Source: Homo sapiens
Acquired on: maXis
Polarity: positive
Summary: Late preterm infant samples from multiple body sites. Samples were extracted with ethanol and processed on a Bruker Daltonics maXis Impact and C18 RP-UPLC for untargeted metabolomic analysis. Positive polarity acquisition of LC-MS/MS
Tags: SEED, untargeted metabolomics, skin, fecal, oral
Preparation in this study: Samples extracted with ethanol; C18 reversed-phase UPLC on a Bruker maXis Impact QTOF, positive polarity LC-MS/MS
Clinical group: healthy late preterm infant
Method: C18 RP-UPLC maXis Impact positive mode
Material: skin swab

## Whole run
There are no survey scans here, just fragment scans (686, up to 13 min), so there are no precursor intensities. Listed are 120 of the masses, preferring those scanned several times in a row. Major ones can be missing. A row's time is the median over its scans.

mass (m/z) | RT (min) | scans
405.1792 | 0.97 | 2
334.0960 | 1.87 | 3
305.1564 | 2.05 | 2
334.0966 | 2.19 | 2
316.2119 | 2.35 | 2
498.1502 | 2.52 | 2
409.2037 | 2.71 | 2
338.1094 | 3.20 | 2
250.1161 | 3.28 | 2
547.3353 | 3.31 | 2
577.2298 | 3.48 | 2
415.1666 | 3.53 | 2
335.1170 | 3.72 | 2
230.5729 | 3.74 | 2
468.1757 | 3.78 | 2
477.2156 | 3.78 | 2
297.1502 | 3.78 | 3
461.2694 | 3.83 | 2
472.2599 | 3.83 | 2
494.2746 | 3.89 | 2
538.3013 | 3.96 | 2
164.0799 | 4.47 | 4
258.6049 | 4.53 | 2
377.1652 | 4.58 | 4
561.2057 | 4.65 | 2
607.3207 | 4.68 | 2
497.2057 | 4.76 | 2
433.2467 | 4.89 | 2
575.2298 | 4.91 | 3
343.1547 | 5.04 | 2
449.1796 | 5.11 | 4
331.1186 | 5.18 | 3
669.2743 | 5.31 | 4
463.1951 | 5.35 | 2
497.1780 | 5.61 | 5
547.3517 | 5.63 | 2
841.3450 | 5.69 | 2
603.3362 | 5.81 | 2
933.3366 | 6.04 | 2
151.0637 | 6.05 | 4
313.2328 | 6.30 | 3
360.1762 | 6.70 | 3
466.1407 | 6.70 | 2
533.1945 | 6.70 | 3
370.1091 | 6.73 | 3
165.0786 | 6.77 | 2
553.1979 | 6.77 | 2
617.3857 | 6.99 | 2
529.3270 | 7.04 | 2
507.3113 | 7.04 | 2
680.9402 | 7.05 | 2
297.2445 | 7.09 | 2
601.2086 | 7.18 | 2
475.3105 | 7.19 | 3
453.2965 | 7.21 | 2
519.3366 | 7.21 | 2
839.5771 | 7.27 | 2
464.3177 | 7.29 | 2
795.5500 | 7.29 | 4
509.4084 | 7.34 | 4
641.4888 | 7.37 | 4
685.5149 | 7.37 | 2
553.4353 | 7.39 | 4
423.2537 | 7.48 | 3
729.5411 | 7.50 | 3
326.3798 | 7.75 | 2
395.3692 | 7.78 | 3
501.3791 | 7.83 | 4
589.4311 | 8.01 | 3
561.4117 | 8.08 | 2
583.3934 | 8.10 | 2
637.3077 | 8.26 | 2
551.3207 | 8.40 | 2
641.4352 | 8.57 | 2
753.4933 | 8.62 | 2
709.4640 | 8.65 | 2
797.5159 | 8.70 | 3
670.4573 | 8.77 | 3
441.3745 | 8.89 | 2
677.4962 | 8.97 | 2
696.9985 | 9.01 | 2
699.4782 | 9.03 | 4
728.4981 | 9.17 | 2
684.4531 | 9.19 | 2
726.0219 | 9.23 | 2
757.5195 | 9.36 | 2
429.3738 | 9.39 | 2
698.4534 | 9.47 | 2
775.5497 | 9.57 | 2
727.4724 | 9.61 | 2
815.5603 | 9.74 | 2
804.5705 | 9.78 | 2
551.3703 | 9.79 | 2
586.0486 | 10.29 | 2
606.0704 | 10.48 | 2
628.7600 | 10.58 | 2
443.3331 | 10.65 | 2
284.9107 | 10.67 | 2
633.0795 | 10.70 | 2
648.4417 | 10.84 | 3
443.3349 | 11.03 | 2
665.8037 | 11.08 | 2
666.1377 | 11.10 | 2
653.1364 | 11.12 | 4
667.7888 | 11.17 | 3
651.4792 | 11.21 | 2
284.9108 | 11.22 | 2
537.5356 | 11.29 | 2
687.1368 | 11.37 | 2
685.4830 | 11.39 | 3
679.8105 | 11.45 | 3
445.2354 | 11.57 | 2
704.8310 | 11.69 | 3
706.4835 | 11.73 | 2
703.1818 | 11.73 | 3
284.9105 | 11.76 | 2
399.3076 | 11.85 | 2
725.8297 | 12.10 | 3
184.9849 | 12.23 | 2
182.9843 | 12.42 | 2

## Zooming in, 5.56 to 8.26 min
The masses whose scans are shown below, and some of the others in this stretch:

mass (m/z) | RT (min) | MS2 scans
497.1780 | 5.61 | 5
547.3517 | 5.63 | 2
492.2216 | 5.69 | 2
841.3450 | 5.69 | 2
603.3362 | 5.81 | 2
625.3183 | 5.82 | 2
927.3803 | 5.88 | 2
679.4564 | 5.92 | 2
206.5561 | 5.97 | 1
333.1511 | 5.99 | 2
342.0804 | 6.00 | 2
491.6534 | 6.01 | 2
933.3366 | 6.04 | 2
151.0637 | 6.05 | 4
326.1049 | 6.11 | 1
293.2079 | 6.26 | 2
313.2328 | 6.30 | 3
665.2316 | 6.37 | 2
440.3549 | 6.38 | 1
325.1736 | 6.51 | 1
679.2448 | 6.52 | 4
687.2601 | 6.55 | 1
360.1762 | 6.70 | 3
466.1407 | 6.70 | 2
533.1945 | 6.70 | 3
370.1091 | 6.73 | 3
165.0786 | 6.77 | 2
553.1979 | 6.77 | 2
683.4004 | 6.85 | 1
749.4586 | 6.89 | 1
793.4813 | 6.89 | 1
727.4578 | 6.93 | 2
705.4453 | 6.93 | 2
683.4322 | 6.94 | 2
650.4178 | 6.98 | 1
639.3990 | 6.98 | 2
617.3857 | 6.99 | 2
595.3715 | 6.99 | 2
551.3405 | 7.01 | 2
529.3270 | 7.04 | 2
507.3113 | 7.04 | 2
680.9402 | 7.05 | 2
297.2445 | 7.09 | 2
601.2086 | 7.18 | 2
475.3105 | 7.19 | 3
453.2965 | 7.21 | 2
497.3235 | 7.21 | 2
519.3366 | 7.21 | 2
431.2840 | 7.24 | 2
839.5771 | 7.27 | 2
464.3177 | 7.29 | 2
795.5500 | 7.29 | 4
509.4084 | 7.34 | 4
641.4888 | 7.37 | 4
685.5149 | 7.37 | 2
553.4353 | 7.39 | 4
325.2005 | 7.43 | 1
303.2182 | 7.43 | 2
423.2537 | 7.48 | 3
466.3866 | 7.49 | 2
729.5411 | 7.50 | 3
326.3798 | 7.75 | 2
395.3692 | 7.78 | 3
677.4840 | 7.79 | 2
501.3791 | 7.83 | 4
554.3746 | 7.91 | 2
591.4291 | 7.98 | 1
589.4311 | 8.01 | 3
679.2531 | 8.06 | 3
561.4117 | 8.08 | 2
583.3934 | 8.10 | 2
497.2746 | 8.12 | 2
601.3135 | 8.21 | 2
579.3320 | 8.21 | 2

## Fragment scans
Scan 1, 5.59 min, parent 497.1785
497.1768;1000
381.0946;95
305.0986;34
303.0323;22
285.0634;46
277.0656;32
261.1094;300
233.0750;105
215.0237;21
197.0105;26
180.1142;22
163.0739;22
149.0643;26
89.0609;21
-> Likely formula C25H30O9 ([M+Na]+, ion C25H30NaO9+). Class: Benzene and substituted derivatives.
Peaks: 89.0609 C4H9O2+ | 197.0105 C8H5O6+ | 261.1094 C13H18NaO4+ | 277.0656 C12H14NaO6+ | 285.0634 C12H13O8+ | 305.0986 C14H18NaO6+ loss of C11H12O3 | 381.0946 C19H18NaO7+ loss of C6H12O2 | 497.1768 C25H30NaO9+ (precursor)

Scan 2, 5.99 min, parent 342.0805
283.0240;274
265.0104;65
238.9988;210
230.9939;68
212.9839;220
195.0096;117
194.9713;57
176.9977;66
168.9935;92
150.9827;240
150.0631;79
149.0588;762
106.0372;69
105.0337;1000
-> Probably not a sample metabolite as such: calcium adduct ion, CaC17H19N2OCl+.

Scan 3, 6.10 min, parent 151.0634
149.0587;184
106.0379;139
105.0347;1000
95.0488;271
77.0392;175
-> Best ion formula, uncertain: C6H7N4O+. A better scan would help confirm this. Some main peaks are unassigned, so the spectrum may be mixed.

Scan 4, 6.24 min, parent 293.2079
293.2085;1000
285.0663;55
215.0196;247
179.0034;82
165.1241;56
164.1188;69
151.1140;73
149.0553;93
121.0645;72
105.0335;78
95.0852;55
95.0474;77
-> Ion formula C18H29O3+; adduct and structure open. A better scan would help confirm this.

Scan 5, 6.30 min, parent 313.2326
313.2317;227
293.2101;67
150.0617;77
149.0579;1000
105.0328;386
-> Best ion formula, uncertain: C18H31O4+. What was isolated is the M+2 isotope of that ion.

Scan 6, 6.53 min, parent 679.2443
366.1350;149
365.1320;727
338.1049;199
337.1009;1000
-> Best ion formula, uncertain: C38H40NaO10+. This ion alone may not settle the call.

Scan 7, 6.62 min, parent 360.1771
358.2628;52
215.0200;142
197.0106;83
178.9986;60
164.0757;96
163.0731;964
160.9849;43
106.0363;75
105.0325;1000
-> Best ion formula, uncertain: C20H26NO5+. This ion alone may not settle the call.
Peaks: 105.0325 C7H5O+

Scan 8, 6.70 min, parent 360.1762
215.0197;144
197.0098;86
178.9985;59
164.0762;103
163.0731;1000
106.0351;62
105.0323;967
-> Ion formula C20H26NO5+; adduct and structure open.
Peaks: 105.0323 C7H5O+

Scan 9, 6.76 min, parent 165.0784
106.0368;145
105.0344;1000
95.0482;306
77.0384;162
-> Candidate ion formulas, none certain: C7H9N4O+ 0.28.

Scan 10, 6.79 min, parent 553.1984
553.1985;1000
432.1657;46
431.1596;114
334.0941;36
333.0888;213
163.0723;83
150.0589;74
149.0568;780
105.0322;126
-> Best ion formula, uncertain: C28H34NaO10+. A better scan would help confirm this.
Peaks: 149.0568 C7H10NaO2+ | 163.0723 C8H12NaO2+

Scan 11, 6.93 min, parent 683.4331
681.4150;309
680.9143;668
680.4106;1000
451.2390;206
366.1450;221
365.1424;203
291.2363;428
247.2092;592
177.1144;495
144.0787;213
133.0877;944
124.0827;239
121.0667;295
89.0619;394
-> Best ion formula, uncertain: C35H64NaO11+. A better scan would help confirm this.

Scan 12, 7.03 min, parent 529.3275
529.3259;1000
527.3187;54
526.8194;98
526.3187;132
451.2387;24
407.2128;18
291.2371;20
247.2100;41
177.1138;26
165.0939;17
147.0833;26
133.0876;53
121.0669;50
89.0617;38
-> Best ion formula, uncertain: C26H51NaO7P+. This ion alone may not settle the call.

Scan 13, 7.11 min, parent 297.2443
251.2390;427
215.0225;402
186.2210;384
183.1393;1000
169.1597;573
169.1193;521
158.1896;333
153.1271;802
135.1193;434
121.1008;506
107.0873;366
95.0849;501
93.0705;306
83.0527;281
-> Ion formula C18H33O3+; adduct and structure open.
Peaks: 93.0705 C7H9+ | 95.0849 C7H11+ | 107.0873 C8H11+ loss of C10H22O3 | 121.1008 C9H13+ loss of C9H20O3 | 153.1271 C10H17O+ loss of C8H16O2 | 169.1597 C11H21O+ loss of C7H12O2 | 183.1393 C11H19O2+ loss of C7H14O | 251.2390 C17H31O+ loss of CH2O2

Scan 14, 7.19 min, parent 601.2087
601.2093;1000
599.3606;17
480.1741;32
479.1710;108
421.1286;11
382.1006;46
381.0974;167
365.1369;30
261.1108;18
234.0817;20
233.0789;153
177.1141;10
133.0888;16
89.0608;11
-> Small ions: 89.0608 C4H9O2+. Candidate ion formulas, none certain: C22H37N2O17+ 0.08.

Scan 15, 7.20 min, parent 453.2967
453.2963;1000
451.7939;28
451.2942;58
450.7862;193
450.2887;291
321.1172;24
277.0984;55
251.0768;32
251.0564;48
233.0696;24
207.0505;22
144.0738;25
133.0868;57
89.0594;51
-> Best ion formula, uncertain: C27H42NaO4+. This ion alone may not settle the call.

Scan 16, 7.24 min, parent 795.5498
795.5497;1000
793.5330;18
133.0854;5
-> Best ion formula, uncertain: C39H80NaO14+. This ion alone may not settle the call.

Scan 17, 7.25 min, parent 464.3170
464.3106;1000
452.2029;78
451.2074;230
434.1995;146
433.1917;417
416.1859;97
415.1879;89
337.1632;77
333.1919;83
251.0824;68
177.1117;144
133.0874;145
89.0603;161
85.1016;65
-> Small ions: 89.0603 C4H9O2+, 85.1016 C6H13+. Commonly read as 89.0603 (polyethylene glycol unit), though other structures fit.

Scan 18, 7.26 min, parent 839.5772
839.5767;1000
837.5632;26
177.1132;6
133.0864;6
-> Best ion formula, uncertain: C41H84NaO15+. A better scan would help confirm this.

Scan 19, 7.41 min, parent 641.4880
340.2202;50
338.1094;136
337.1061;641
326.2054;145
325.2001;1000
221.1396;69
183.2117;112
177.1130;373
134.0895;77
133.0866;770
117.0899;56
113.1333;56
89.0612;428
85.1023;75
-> Likely formula C33H68O11 ([M+H]+, ion C33H69O11+). A better scan would help confirm this.
Candidates for C33H68O11 [M+H]+, with the chance of each: 0.27 C13-Alcohol-10-ethoxylate, CCCCCCCCCCCCCOCCOCCOCCOCCOCCOCCOCCOCCOCCOCCO | 0.73 not listed
Peaks: 85.1023 C6H13+ | 89.0612 C4H9O2+ | 113.1333 C8H17+ | 117.0899 C6H13O2+ | 133.0866 C6H13O3+ | 177.1130 C8H17O4+ | 183.2117 C13H27+ | 221.1396 C10H21O5+ | 325.2001 C18H29O5+

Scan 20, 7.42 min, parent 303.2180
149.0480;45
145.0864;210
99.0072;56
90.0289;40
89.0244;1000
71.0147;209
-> Tentatively dibutyl 2-butoxybutanedioate, CCCCOC(=O)CC(OCCCC)C(=O)OCCCC (C16H30O5, [M+H]+).
Candidates for C16H30O5 [M+H]+, with the chance of each: 0.58 dibutyl 2-butoxybutanedioate, CCCCOC(=O)CC(OCCCC)C(=O)OCCCC | 0.09 bis(2-methylpropyl) 2-(2-methylpropoxy)butanedioate, CC(C)COC(=O)CC(OCC(C)C)C(=O)OCC(C)C | 0.33 not listed
Peaks: 71.0147 C3H3O2+ | 89.0244 C3H5O3+ | 99.0072 C4H3O3+ | 145.0864 C7H13O3+ loss of C9H18O2

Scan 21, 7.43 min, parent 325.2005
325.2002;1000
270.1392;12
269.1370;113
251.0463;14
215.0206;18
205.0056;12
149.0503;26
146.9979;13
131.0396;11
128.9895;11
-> Comes out with scan 20, and together they fit one molecule, C16H30O5, as [M+H]+ there and [M+Na]+ here. Tentatively dibutyl 2-butoxybutanedioate, CCCCOC(=O)CC(OCCCC)C(=O)OCCCC (C16H30O5, [M+Na]+). This ion alone may not settle the call.
Peaks: 269.1370 C12H22NaO5+ loss of C4H8 | 325.2002 C16H30NaO5+ (precursor)

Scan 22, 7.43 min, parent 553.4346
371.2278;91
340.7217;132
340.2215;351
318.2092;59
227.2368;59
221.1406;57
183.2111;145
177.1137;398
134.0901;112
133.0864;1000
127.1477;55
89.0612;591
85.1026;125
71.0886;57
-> Likely formula C29H60O9 ([M+H]+, ion C29H61O9+). Class: Organooxygen compounds. A better scan would help confirm this.
Candidates for C29H60O9 [M+H]+, with the chance of each: 0.19 CCCCCCCCCCCCCOCCOCCOCCOCCOCCOCCOCCOCCO | 0.81 not listed
Peaks: 85.1026 C6H13+ | 89.0612 C4H9O2+ | 127.1477 C9H19+ | 133.0864 C6H13O3+ | 177.1137 C8H17O4+ | 183.2111 C13H27+ | 221.1406 C10H21O5+ | 227.2368 C15H31O+ | 371.2278 C16H35O9+ loss of C13H26

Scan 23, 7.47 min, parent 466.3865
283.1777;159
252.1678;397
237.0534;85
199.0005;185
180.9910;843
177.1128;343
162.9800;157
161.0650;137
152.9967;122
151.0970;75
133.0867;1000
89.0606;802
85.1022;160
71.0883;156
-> Small ions: 89.0606 C4H9O2+, 85.1022 C6H13+. Commonly read as 89.0606 (polyethylene glycol unit), though other structures fit.

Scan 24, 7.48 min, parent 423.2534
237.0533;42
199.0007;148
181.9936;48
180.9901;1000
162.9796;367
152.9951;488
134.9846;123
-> Tentatively dibutyl 2-dibutoxyphosphorylbutanedioate, CCCCOC(=O)CC(C(=O)OCCCC)P(=O)(OCCCC)OCCCC (C20H39O7P, [M+H]+). A better scan would help confirm this.
Candidates for C20H39O7P [M+H]+, with the chance of each: 0.55 dibutyl 2-dibutoxyphosphorylbutanedioate, CCCCOC(=O)CC(C(=O)OCCCC)P(=O)(OCCCC)OCCCC | 0.45 not listed
Peaks: 134.9846 C3H4O4P+ | 152.9951 C3H6O5P+ | 162.9796 C4H4O5P+ | 180.9901 C4H6O6P+ | 237.0533 C8H14O6P+ loss of C12H26O

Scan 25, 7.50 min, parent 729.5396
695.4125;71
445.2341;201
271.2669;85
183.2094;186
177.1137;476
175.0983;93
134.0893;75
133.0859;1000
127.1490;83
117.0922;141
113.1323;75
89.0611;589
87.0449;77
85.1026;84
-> Best ion formula, uncertain: C37H77O13+. This ion alone may not settle the call.
Peaks: 85.1026 C6H13+ | 87.0449 C4H7O2+ | 89.0611 C4H9O2+ | 113.1323 C8H17+ | 117.0922 C6H13O2+ | 127.1490 C9H19+ | 133.0859 C6H13O3+ | 175.0983 C8H15O4+ | 177.1137 C8H17O4+ | 183.2094 C13H27+ | 271.2669 C17H35O2+

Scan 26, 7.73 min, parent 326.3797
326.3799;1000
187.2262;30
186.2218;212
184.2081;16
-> Didecyl-dimethylammonium, CCCCCCCCCC[N+](C)(C)CCCCCCCCCC or a close isomer (C22H48N, [M]+).
Peaks: 184.2081 C12H26N+ loss of C10H22 | 186.2218 C12H28N+ loss of C10H20 | 326.3799 C22H48N+ (precursor)

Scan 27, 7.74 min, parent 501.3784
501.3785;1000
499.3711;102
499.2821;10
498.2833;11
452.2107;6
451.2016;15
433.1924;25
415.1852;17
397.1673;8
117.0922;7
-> Best ion formula, uncertain: C26H54NaO7+. This ion alone may not settle the call.

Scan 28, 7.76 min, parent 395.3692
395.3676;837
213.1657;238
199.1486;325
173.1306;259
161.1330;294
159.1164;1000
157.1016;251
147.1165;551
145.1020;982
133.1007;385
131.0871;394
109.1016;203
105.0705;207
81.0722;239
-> Best ion formula, uncertain: C29H47+.
Candidates, with the chance of each: 0.19 Ikshusterol, CCC(CCC(C)C1CCC2C3C(O)C=C4CC(O)CCC4(C)C3CCC12C)C(C)C as [M+H-2H2O]+ | 0.04 Stigmast-4-ene-3,6-diol, CCC(CCC(C)C1CCC2C3CC(O)C4=CC(O)CCC4(C)C3CCC12C)C(C)C as [M+H-2H2O]+ | 0.04 CCC(CCC(C)C1CCC2C3C=CC4=CC=CCC4(C)C3CCC12C)C(C)C as [M+H]+ | 0.73 not listed
Peaks: 105.0705 C8H9+ | 109.1016 C8H13+ | 131.0871 C10H11+ | 133.1007 C10H13+ | 145.1020 C11H13+ | 147.1165 C11H15+ | 157.1016 C12H13+ | 159.1164 C12H15+ | 161.1330 C12H17+ | 199.1486 C15H19+ loss of C14H28 | 213.1657 C16H21+ loss of C13H26 | 395.3676 C29H47+ (precursor)

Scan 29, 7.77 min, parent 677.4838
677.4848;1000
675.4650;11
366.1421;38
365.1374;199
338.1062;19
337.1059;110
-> Best ion formula, uncertain: C34H70NaO11+. This ion alone may not settle the call.

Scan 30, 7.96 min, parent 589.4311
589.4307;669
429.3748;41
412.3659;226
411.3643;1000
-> [M+Na]+ of C30H62O9; a weak lead is CCCCCCCCCCCCCCOCCOCCOCCOCCOCCOCCOCCOCCO or something close to it. This ion alone may not settle the call.

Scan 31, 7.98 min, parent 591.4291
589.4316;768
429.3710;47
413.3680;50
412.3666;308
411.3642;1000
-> Likely formula C35H58O7 ([M+H]+, ion C35H59O7+).

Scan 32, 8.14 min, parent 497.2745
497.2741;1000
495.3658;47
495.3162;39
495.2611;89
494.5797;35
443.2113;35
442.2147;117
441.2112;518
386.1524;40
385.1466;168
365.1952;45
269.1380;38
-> Best ion formula, uncertain: C28H43NaO4P+. This ion alone may not settle the call.

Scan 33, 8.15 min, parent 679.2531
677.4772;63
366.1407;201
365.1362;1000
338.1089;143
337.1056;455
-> Candidate ion formulas, none certain: C40H39O10+ 0.12.

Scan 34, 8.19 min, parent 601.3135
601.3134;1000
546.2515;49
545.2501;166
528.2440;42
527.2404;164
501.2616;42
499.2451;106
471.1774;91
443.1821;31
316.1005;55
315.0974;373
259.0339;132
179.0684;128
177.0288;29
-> Likely formula C28H51O10P ([M+Na]+, ion C28H51NaO10P+). A better scan would help confirm this.
Peaks: 177.0288 C4H11NaO4P+ | 179.0684 C8H12NaO3+ | 443.1821 C19H33NaO8P+ loss of C9H18O2 | 471.1774 C20H33NaO9P+ loss of C8H18O | 527.2404 C24H41NaO9P+ loss of C4H10O | 545.2501 C24H43NaO10P+ loss of C4H8 | 601.3134 C28H51NaO10P+ (precursor)

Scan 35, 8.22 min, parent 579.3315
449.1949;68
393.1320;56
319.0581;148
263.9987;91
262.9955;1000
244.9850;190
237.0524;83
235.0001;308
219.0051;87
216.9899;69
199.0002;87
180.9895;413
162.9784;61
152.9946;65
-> Appears at about the same time as scan 34, and the two masses fit one molecule, C28H51O10P, as [M+Na]+ there and [M+H]+ here. That would make the ion C28H52O10P+.
Candidates for C28H51O10P [M+H]+, with the chance of each: 0.13 CCCCOC(=O)CC(C(=O)OCCCC)P(=O)(OCCCC)C(CC(=O)OCCCC)C(=O)OCCCC (in silico) | 0.87 not listed
Peaks: 152.9946 C3H6O5P+ | 162.9784 C4H4O5P+ | 180.9895 C4H6O6P+ | 199.0002 C4H8O7P+ | 216.9899 C7H6O6P+ | 219.0051 C7H8O6P+ | 235.0001 C7H8O7P+ | 244.9850 C8H6O7P+ | 393.1320 C16H26O9P+ loss of C12H26O | 449.1949 C20H34O9P+ loss of C8H18O

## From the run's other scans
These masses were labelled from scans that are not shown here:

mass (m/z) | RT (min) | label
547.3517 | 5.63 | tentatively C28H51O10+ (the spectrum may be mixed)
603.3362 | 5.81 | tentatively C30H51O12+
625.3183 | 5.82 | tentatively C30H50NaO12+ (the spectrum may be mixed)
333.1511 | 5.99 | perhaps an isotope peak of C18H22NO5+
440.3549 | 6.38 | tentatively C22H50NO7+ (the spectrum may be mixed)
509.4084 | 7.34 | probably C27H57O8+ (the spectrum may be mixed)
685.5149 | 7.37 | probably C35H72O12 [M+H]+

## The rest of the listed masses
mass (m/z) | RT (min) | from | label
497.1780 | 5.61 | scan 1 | probably C25H30O9 [M+Na]+
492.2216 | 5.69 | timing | probably [M+NH4]+ of the molecule that gives 497.1780 (C25H30O9)
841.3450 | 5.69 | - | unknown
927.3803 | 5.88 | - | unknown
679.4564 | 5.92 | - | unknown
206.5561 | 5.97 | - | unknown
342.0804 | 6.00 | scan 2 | probably a calcium adduct ion
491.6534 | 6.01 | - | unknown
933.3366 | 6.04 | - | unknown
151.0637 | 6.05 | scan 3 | tentatively C6H7N4O+ (the spectrum may be mixed)
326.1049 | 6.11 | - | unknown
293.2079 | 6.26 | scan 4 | probably C18H29O3+
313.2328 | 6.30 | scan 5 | perhaps an isotope peak of C18H31O4+
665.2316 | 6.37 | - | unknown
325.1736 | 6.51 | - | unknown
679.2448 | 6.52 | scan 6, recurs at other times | tentatively C38H40NaO10+ (perhaps background, or a peak's tail)
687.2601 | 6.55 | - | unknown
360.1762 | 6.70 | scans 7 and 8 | tentatively C20H26NO5+
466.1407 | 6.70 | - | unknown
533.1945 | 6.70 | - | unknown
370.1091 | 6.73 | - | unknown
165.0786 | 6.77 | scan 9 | unknown
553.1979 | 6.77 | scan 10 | tentatively C28H34NaO10+
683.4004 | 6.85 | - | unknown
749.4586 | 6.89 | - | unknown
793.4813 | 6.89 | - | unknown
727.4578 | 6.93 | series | probably a PEG-type polymer or detergent, one of a series with steps of C2H4O
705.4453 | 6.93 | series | probably a PEG-type polymer or detergent, one of a series with steps of C2H4O
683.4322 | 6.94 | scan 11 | tentatively C35H64NaO11+, in a PEG-type series, so probably a contaminant
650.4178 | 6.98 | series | probably a PEG-type polymer or detergent, one of a series with steps of C2H4O
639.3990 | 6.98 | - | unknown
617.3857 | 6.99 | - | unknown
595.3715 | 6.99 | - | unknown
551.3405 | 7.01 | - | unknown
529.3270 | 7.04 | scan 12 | tentatively C26H51NaO7P+
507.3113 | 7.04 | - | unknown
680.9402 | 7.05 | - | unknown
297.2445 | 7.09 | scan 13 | C18H33O3+
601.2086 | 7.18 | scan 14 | unknown
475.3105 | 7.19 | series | probably a PEG-type polymer or detergent, one of a series with steps of C2H4O
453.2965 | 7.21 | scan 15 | tentatively C27H42NaO4+, in a PEG-type series, so probably a contaminant
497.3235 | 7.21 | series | probably a PEG-type polymer or detergent, one of a series with steps of C2H4O
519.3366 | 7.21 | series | probably a PEG-type polymer or detergent, one of a series with steps of C2H4O
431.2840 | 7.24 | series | probably a PEG-type polymer or detergent, one of a series with steps of C2H4O
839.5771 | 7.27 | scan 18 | tentatively C41H84NaO15+
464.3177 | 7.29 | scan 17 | unknown
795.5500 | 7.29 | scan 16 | tentatively C39H80NaO14+
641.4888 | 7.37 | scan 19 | probably C33H68O11 [M+H]+
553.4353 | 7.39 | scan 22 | probably C29H60O9 [M+H]+
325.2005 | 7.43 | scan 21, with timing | probably [M+Na]+ of the molecule that gives 303.2182 (tentatively dibutyl 2-butoxybutanedioate), usually a lab contaminant
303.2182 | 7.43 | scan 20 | tentatively dibutyl 2-butoxybutanedioate, C16H30O5 [M+H]+, usually a lab contaminant
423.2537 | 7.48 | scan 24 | tentatively dibutyl 2-dibutoxyphosphorylbutanedioate, C20H39O7P [M+H]+, usually a lab contaminant
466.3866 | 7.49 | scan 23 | unknown
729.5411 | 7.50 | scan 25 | tentatively C37H77O13+
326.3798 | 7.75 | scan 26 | Didecyl-dimethylammonium or an isomer, C22H48N [M]+, usually a lab contaminant
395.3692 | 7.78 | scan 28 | tentatively C29H47+
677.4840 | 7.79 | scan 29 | tentatively C34H70NaO11+
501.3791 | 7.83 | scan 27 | tentatively C26H54NaO7+
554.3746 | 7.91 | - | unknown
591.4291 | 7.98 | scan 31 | probably C35H58O7 [M+H]+
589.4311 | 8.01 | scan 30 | tentatively CCCCCCCCCCCCCCOCCOCCOCCOCCOCCOCCOCCOCCO or an isomer, C30H62O9 [M+Na]+, usually a lab contaminant
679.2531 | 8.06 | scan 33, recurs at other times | unknown (perhaps background, or a peak's tail)
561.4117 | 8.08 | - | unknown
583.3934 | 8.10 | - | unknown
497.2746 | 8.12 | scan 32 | tentatively C28H43NaO4P+
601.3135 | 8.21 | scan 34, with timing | probably [M+Na]+ of the molecule that gives 579.3320 (C28H51O10P)
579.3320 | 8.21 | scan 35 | probably C28H51O10P [M+H]+

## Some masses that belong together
- At 5.61 min, 2 masses probably come from one molecule, C25H30O9: 497.1780 [M+Na]+ and 492.2216 [M+NH4]+.
- At 7.43 min, 2 masses probably come from one molecule, tentatively dibutyl 2-butoxybutanedioate (C16H30O5), usually a lab contaminant: 303.2182 [M+H]+ and 325.2005 [M+Na]+.
- At 8.21 min, 2 masses probably come from one molecule, C28H51O10P: 579.3320 [M+H]+ and 601.3135 [M+Na]+.